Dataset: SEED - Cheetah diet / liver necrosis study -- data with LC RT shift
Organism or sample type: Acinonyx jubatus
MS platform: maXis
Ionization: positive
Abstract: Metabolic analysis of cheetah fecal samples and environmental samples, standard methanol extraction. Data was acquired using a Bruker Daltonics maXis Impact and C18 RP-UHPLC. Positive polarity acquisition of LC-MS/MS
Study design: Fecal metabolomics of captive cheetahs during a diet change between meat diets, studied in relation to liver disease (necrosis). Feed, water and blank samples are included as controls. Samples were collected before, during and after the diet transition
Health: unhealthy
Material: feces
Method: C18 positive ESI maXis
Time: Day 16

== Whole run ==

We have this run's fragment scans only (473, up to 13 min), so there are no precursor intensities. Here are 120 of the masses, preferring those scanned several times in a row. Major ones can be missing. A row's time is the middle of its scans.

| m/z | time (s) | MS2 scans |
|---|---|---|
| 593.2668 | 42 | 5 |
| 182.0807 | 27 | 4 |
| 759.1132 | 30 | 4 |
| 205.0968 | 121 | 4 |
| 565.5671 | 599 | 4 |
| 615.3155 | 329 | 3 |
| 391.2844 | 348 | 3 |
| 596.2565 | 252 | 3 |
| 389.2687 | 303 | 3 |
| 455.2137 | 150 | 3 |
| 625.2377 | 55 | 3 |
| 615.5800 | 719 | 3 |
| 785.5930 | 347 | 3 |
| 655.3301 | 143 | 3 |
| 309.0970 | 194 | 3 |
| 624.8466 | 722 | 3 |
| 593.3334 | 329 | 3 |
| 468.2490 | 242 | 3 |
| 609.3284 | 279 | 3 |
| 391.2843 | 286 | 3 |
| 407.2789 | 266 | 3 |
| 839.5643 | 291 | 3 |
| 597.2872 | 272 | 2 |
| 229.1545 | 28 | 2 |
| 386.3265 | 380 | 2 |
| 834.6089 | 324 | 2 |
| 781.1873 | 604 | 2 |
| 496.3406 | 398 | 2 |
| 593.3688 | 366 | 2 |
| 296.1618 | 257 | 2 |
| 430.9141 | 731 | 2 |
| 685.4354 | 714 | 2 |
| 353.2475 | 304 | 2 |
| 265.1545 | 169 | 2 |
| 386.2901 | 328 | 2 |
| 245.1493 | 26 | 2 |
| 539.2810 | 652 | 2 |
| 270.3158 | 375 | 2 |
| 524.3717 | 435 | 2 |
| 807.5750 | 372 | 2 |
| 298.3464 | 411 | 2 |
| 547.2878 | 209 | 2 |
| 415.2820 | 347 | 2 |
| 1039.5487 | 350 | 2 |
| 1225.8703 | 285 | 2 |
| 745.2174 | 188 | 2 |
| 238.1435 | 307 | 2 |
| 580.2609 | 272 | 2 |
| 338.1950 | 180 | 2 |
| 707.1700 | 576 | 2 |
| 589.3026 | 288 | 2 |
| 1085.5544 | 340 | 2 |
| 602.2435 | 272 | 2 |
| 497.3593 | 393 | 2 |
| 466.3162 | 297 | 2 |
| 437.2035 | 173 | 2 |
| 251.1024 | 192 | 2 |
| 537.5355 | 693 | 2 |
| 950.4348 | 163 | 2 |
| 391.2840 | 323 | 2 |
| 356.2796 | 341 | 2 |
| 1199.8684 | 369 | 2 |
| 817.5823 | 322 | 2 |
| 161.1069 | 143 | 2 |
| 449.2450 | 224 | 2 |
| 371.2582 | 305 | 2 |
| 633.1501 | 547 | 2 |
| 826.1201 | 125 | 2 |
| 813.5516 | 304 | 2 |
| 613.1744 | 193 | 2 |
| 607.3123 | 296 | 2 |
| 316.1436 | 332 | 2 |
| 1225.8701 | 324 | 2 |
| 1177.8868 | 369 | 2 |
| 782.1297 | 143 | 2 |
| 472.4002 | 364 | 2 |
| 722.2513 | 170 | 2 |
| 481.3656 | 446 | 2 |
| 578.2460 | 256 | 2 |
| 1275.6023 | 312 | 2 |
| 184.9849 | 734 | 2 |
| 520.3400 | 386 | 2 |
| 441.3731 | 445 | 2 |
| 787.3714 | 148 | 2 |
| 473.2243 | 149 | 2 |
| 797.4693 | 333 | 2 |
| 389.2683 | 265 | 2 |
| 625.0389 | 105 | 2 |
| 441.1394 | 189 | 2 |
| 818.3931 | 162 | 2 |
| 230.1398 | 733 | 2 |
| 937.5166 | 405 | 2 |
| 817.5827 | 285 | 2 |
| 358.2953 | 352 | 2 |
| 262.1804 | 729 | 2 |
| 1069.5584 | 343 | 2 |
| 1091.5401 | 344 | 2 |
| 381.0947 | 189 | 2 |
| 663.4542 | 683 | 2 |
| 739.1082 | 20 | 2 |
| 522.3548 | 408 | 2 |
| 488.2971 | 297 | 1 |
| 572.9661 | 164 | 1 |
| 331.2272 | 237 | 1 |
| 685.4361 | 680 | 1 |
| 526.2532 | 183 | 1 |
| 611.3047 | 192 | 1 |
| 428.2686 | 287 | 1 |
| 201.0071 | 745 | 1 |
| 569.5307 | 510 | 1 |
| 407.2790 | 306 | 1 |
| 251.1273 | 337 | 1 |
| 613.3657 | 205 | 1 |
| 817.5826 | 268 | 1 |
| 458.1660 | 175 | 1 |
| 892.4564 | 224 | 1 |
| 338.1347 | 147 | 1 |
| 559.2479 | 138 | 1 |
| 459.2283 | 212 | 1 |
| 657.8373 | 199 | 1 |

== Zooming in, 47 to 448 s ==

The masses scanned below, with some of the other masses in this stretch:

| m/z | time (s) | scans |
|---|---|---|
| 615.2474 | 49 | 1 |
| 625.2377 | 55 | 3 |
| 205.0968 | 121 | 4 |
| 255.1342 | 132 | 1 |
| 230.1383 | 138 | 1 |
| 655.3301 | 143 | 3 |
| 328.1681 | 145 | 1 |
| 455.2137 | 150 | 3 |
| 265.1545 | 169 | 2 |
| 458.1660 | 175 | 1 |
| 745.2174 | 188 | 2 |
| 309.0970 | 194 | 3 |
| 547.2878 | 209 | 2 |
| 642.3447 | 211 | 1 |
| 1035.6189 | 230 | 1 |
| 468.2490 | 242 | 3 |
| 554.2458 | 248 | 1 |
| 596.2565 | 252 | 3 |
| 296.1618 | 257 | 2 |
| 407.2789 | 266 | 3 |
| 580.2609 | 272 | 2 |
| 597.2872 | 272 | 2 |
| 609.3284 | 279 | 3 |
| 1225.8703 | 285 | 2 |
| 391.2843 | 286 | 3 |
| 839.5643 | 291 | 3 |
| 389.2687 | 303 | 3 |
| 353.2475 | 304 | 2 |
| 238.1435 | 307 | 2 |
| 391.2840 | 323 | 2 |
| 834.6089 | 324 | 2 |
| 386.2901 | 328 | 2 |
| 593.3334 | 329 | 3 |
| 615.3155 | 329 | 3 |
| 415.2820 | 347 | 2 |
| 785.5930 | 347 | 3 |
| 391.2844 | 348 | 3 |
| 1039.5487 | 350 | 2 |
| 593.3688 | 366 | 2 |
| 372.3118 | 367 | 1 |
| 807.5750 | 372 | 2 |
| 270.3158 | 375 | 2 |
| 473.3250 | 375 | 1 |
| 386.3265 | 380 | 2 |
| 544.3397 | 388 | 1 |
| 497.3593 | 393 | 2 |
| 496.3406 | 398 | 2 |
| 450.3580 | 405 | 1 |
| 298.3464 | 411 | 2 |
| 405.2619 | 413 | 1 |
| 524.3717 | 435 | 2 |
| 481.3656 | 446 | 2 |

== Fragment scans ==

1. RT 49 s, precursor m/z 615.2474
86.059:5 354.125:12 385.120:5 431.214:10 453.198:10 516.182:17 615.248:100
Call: Ion formula probably C24H40N4NaO13+. Confidence 0.54.
Peak formulas, by exact mass:
  615.248 C24H40N4NaO13+ precursor
  516.182 C21H30N3O12+
  354.125 C13H21N3NaO7+
  86.059 C4H8NO+

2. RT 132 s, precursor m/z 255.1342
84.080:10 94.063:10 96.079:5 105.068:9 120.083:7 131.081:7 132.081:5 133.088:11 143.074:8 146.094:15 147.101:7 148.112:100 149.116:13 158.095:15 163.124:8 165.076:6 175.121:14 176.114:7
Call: Ion formula probably C12H19N2O4+. Another ion of the same compound would help confirm this. Confidence 0.63.
Peak formulas, by exact mass:
  158.095 C11H12N+
  148.112 C10H14N+ (loss of C2H5NO4)
  133.088 C9H11N+•
  132.081 C9H10N+ (loss of C3H9NO4)
  131.081 C5H11N2O2+ (loss of C7H8O2)
  84.080 C5H10N+ (loss of C7H9NO4)

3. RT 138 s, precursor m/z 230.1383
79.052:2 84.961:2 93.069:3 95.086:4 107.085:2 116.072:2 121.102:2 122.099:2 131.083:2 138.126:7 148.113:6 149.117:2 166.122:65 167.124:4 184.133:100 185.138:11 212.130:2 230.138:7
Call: Ion formula probably C11H20NO4+. The call may need more than this one scan. Confidence 0.62.
Peak formulas, by exact mass:
  230.138 C11H20NO4+ precursor
  184.133 C10H18NO2+ (loss of CH2O2)
  166.122 C10H16NO+ (loss of CH2O2 + H2O)
  138.126 C9H16N+ (loss of C2H4O4)

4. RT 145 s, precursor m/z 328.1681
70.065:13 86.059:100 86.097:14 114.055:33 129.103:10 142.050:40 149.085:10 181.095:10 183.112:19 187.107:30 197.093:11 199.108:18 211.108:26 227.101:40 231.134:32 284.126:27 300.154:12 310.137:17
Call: Fragments with one fitting formula: 142.050 C6H8NO3+, 114.055 C5H8NO2+, 86.097 C5H12N+, 86.059 C4H8NO+, 70.065 C4H8N+. No confident formula. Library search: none.

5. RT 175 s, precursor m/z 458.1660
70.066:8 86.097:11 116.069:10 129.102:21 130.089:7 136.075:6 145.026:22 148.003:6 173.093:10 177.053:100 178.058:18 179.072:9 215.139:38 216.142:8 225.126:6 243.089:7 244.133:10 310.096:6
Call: Ion formula probably C20H28NO11+. This scan alone may not settle the call.

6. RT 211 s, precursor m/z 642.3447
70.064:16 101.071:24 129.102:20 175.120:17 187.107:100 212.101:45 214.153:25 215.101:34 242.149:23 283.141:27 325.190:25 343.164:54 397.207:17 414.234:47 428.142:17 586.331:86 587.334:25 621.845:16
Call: C28H48N7O10+; most likely C28H47N7O10 as [M+H]+. No structure assigned. This scan alone may not settle the call. Confidence 0.90.
Peak formulas, by exact mass:
  428.142 C18H24N2O10+•
  343.164 C19H23N2O4+
  325.190 C20H25N2O2+
  283.141 C14H21NO5+•
  242.149 C11H20N3O3+
  215.101 C7H13N5O3+•
  187.107 C8H15N2O3+
  129.102 C6H13N2O+
  101.071 C4H9N2O+

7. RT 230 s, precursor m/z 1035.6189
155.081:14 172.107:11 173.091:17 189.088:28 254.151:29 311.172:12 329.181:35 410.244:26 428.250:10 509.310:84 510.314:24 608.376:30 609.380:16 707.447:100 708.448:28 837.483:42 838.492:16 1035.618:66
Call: Ion formula probably C48H83N12O13+. Confidence 0.58.
Peak formulas, by exact mass:
  1035.618 C48H83N12O13+ precursor
  410.244 C24H32N3O3+
  189.088 C8H9N6+
  173.091 C7H13N2O3+
  172.107 C7H14N3O2+
  155.081 C7H11N2O2+

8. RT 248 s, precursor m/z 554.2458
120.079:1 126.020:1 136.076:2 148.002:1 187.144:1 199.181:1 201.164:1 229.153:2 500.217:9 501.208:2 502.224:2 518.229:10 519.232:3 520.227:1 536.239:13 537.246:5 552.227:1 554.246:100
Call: Fragments with one fitting formula: 136.076 C8H10NO+. No confident formula. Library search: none.

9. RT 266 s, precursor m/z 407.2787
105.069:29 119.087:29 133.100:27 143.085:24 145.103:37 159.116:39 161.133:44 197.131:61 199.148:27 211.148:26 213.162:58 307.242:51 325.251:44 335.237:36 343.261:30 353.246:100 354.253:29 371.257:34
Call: Putatively 3-alpha-7-beta-12-keto (C24H38O5, [M+H]+): CC(CCC(=O)O)C1CCC2C3C(O)CC4CC(O)CCC4(C)C3CC(=O)C12C. Belongs to Lipids and lipid-like molecules > Steroids and steroid derivatives.
Peak formulas, by exact mass:
  371.257 C24H35O3+ (loss of 2 H2O)
  353.246 C24H33O2+ (loss of 3 H2O)
  343.261 C23H35O2+ (loss of CH2O2 + H2O)
  335.237 C24H31O+
  325.251 C23H33O+
  307.242 C23H31+
  213.162 C16H21+ (loss of C8H18O5)
  211.148 C16H19+
  199.148 C15H19+
  197.131 C15H17+
  161.133 C12H17+
  159.116 C12H15+
  143.085 C11H11+
  133.100 C10H13+
  105.069 C8H9+

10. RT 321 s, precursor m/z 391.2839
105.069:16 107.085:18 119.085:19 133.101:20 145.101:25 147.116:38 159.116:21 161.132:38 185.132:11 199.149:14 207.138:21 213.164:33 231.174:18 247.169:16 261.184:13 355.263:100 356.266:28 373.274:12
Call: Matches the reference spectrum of cholic acid. Formula C24H40O5, ion [M+H-H2O]+, structure CC(CCC(=O)O)C1CCC2C3C(O)CC4CC(O)CCC4(C)C3CC(O)C12C.
Peak formulas, by exact mass:
  373.274 C24H37O3+ (loss of H2O)
  355.263 C24H35O2+ (loss of 2 H2O)
  261.184 C17H25O2+ (loss of C7H14O2)
  247.169 C16H23O2+ (loss of C8H16O2)
  231.174 C16H23O+ (loss of C8H16O3)
  213.164 C16H21+ (loss of C8H18O4)
  207.138 C13H19O2+ (loss of C11H20O2)
  199.149 C15H19+ (loss of C9H20O4)
  185.132 C14H17+
  161.132 C12H17+
  159.116 C12H15+
  147.116 C11H15+
  145.101 C11H13+
  133.101 C10H13+
  119.085 C9H11+
  107.085 C8H11+
  105.069 C8H9+

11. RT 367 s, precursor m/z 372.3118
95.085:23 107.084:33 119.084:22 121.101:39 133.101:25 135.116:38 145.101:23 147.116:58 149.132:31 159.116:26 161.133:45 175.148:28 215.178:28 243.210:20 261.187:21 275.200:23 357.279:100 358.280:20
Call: Ion formula probably C21H42NO4+. This scan alone may not settle the call. Confidence 0.81.
Peak formulas, by exact mass:
  243.210 C18H27+
  175.148 C13H19+
  161.133 C12H17+
  159.116 C12H15+
  149.132 C11H17+
  147.116 C11H15+
  145.101 C11H13+
  135.116 C10H15+
  133.101 C10H13+
  121.101 C9H13+
  95.085 C7H11+

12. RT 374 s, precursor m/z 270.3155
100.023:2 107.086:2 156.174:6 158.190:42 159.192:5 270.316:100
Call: [M]+ of C18H40N, probably Dimethyldioctylammonium, CCCCCCCC[N+](C)(C)CCCCCCCC. Confidence 0.83. Likely class: Organonitrogen compounds.
Ranked candidates for C18H40N [M]+:
  Dimethyldioctylammonium, CCCCCCCC[N+](C)(C)CCCCCCCC 83%
  none of these 17%
Peak formulas, by exact mass:
  270.316 C18H40N+ precursor
  158.190 C10H24N+ (loss of C8H16)
  156.174 C10H22N+ (loss of C8H18)

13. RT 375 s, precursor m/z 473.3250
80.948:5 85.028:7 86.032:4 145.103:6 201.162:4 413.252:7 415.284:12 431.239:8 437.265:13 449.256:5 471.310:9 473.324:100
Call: C27H46NaO5+; most likely C27H46O5 as [M+Na]+. No structure assigned.

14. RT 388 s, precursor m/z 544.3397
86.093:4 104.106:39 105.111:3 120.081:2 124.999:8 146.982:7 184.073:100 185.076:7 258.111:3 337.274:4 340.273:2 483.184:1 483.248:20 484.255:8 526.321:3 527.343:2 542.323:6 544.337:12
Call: Probably LPC 20:4, C28H50NO7P, as [M+H]+. Confidence 0.73.
Peak formulas, by exact mass:
  544.337 C28H51NO7P+ precursor
  184.073 C5H15NO4P+
  124.999 C2H6O4P+
  104.106 C5H14NO+

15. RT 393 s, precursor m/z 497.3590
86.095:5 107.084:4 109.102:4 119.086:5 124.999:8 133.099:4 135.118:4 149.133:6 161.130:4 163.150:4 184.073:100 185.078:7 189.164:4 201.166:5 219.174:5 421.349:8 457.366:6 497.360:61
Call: Formula candidates: C30H50NaO4+ 0.13. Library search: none.

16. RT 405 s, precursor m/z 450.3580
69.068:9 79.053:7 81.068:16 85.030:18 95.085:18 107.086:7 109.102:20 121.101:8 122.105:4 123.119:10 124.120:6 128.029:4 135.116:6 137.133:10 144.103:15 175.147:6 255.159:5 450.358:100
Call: The ion is C27H48NO4+. This scan alone may not settle the call.

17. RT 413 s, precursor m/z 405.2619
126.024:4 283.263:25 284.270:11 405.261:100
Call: Ion formula probably C22H38NaO5+. This scan alone may not settle the call. Confidence 0.86.
Ranked candidates for C22H38O5 [M+Na]+:
  Unoprostone, CCCCCCCC(=O)CCC1C(O)CC(O)C1CC=CCCCC(=O)O 18%
  none of these 82%
Peak formulas, by exact mass:
  405.261 C22H38NaO5+ precursor
  283.263 C18H35O2+ (loss of C4H3NaO3)

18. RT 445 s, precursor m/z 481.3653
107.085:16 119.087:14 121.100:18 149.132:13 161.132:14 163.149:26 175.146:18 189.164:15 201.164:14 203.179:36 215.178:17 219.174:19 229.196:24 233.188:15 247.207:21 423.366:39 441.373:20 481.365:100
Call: C30H50NaO3+; most likely C30H50O3 as [M+Na]+. No structure assigned. Confidence 0.86.
Peak formulas, by exact mass:
  481.365 C30H50NaO3+ precursor
  441.373 C30H49O2+ (loss of HNaO)
  233.188 C14H26NaO+
  219.174 C15H23O+
  215.178 C16H23+
  203.179 C15H23+
  201.164 C15H21+
  189.164 C14H21+
  161.132 C12H17+
  149.132 C11H17+
  121.100 C9H13+
  107.085 C8H11+

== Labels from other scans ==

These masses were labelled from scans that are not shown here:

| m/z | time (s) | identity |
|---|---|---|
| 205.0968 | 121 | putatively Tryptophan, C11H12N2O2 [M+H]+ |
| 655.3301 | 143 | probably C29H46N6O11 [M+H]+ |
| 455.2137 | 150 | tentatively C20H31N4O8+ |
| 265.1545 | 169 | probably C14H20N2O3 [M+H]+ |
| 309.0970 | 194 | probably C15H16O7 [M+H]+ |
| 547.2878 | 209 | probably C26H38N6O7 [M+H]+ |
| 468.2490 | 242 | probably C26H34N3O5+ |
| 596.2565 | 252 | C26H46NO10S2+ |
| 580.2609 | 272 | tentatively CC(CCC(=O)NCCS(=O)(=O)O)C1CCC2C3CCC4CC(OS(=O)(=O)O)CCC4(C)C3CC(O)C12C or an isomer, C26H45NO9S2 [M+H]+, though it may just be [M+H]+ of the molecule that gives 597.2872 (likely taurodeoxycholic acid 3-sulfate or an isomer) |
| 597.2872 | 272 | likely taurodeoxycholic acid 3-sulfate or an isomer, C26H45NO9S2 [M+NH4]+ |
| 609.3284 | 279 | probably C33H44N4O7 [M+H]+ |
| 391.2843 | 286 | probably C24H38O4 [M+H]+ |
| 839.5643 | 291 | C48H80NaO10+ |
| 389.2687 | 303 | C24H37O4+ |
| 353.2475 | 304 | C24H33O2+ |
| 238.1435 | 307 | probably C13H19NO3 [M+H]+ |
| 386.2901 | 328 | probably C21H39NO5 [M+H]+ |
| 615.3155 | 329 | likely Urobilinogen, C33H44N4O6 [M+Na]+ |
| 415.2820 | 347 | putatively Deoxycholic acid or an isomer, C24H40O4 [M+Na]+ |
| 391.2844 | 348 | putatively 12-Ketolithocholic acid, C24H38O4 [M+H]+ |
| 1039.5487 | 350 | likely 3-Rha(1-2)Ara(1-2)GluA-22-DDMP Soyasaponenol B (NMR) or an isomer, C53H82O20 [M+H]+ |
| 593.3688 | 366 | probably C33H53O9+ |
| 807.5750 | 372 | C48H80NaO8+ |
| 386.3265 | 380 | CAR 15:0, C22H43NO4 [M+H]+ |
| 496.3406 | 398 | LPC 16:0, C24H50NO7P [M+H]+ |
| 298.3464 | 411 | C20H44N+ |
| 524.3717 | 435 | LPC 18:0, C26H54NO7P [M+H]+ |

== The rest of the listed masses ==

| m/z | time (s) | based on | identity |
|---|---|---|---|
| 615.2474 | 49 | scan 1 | tentatively C24H40N4NaO13+ |
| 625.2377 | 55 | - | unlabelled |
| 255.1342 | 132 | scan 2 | tentatively C12H19N2O4+ |
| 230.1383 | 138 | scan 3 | tentatively C11H20NO4+ |
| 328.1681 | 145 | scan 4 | unlabelled |
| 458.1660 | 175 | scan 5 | tentatively C20H28NO11+ |
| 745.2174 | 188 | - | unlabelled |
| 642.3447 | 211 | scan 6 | probably C28H47N7O10 [M+H]+ |
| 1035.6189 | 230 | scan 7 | tentatively C48H83N12O13+ |
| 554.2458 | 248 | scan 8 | unlabelled |
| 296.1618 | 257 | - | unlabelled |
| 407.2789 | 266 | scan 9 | putatively 3-alpha-7-beta-12-keto, C24H38O5 [M+H]+ |
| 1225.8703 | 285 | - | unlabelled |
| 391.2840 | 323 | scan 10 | putatively cholic acid, C24H40O5 [M+H-H2O]+ |
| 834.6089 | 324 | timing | probably [2M+NH4]+ of the molecule that gives 391.2840 (putatively cholic acid) |
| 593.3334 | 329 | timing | probably [M+H]+ of the molecule that gives 615.3155 (likely Urobilinogen) |
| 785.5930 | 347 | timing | probably [2M+H]+ of the molecule that gives 415.2820 (putatively Deoxycholic acid or an isomer) |
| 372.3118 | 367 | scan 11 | tentatively C21H42NO4+ |
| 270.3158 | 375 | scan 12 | likely Dimethyldioctylammonium, C18H40N [M]+, usually a lab contaminant |
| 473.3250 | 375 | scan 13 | probably C27H46O5 [M+Na]+ |
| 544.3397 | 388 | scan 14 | likely LPC 20:4, C28H50NO7P [M+H]+ |
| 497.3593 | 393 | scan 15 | unlabelled |
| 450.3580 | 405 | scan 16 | probably C27H48NO4+ |
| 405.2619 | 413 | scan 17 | tentatively C22H38NaO5+ |
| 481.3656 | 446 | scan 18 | probably C30H50O3 [M+Na]+ |

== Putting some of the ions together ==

- At 323 s, 2 masses probably come from one molecule, putatively cholic acid (C24H40O5): 391.2840 [M+H-H2O]+ and 834.6089 [2M+NH4]+.
- At 329 s, 2 masses probably come from one molecule, likely Urobilinogen (C33H44N4O6): 615.3155 [M+Na]+ and 593.3334 [M+H]+.
- At 347 s, 2 masses probably come from one molecule, putatively Deoxycholic acid or an isomer (C24H40O4): 415.2820 [M+Na]+ and 785.5930 [2M+H]+.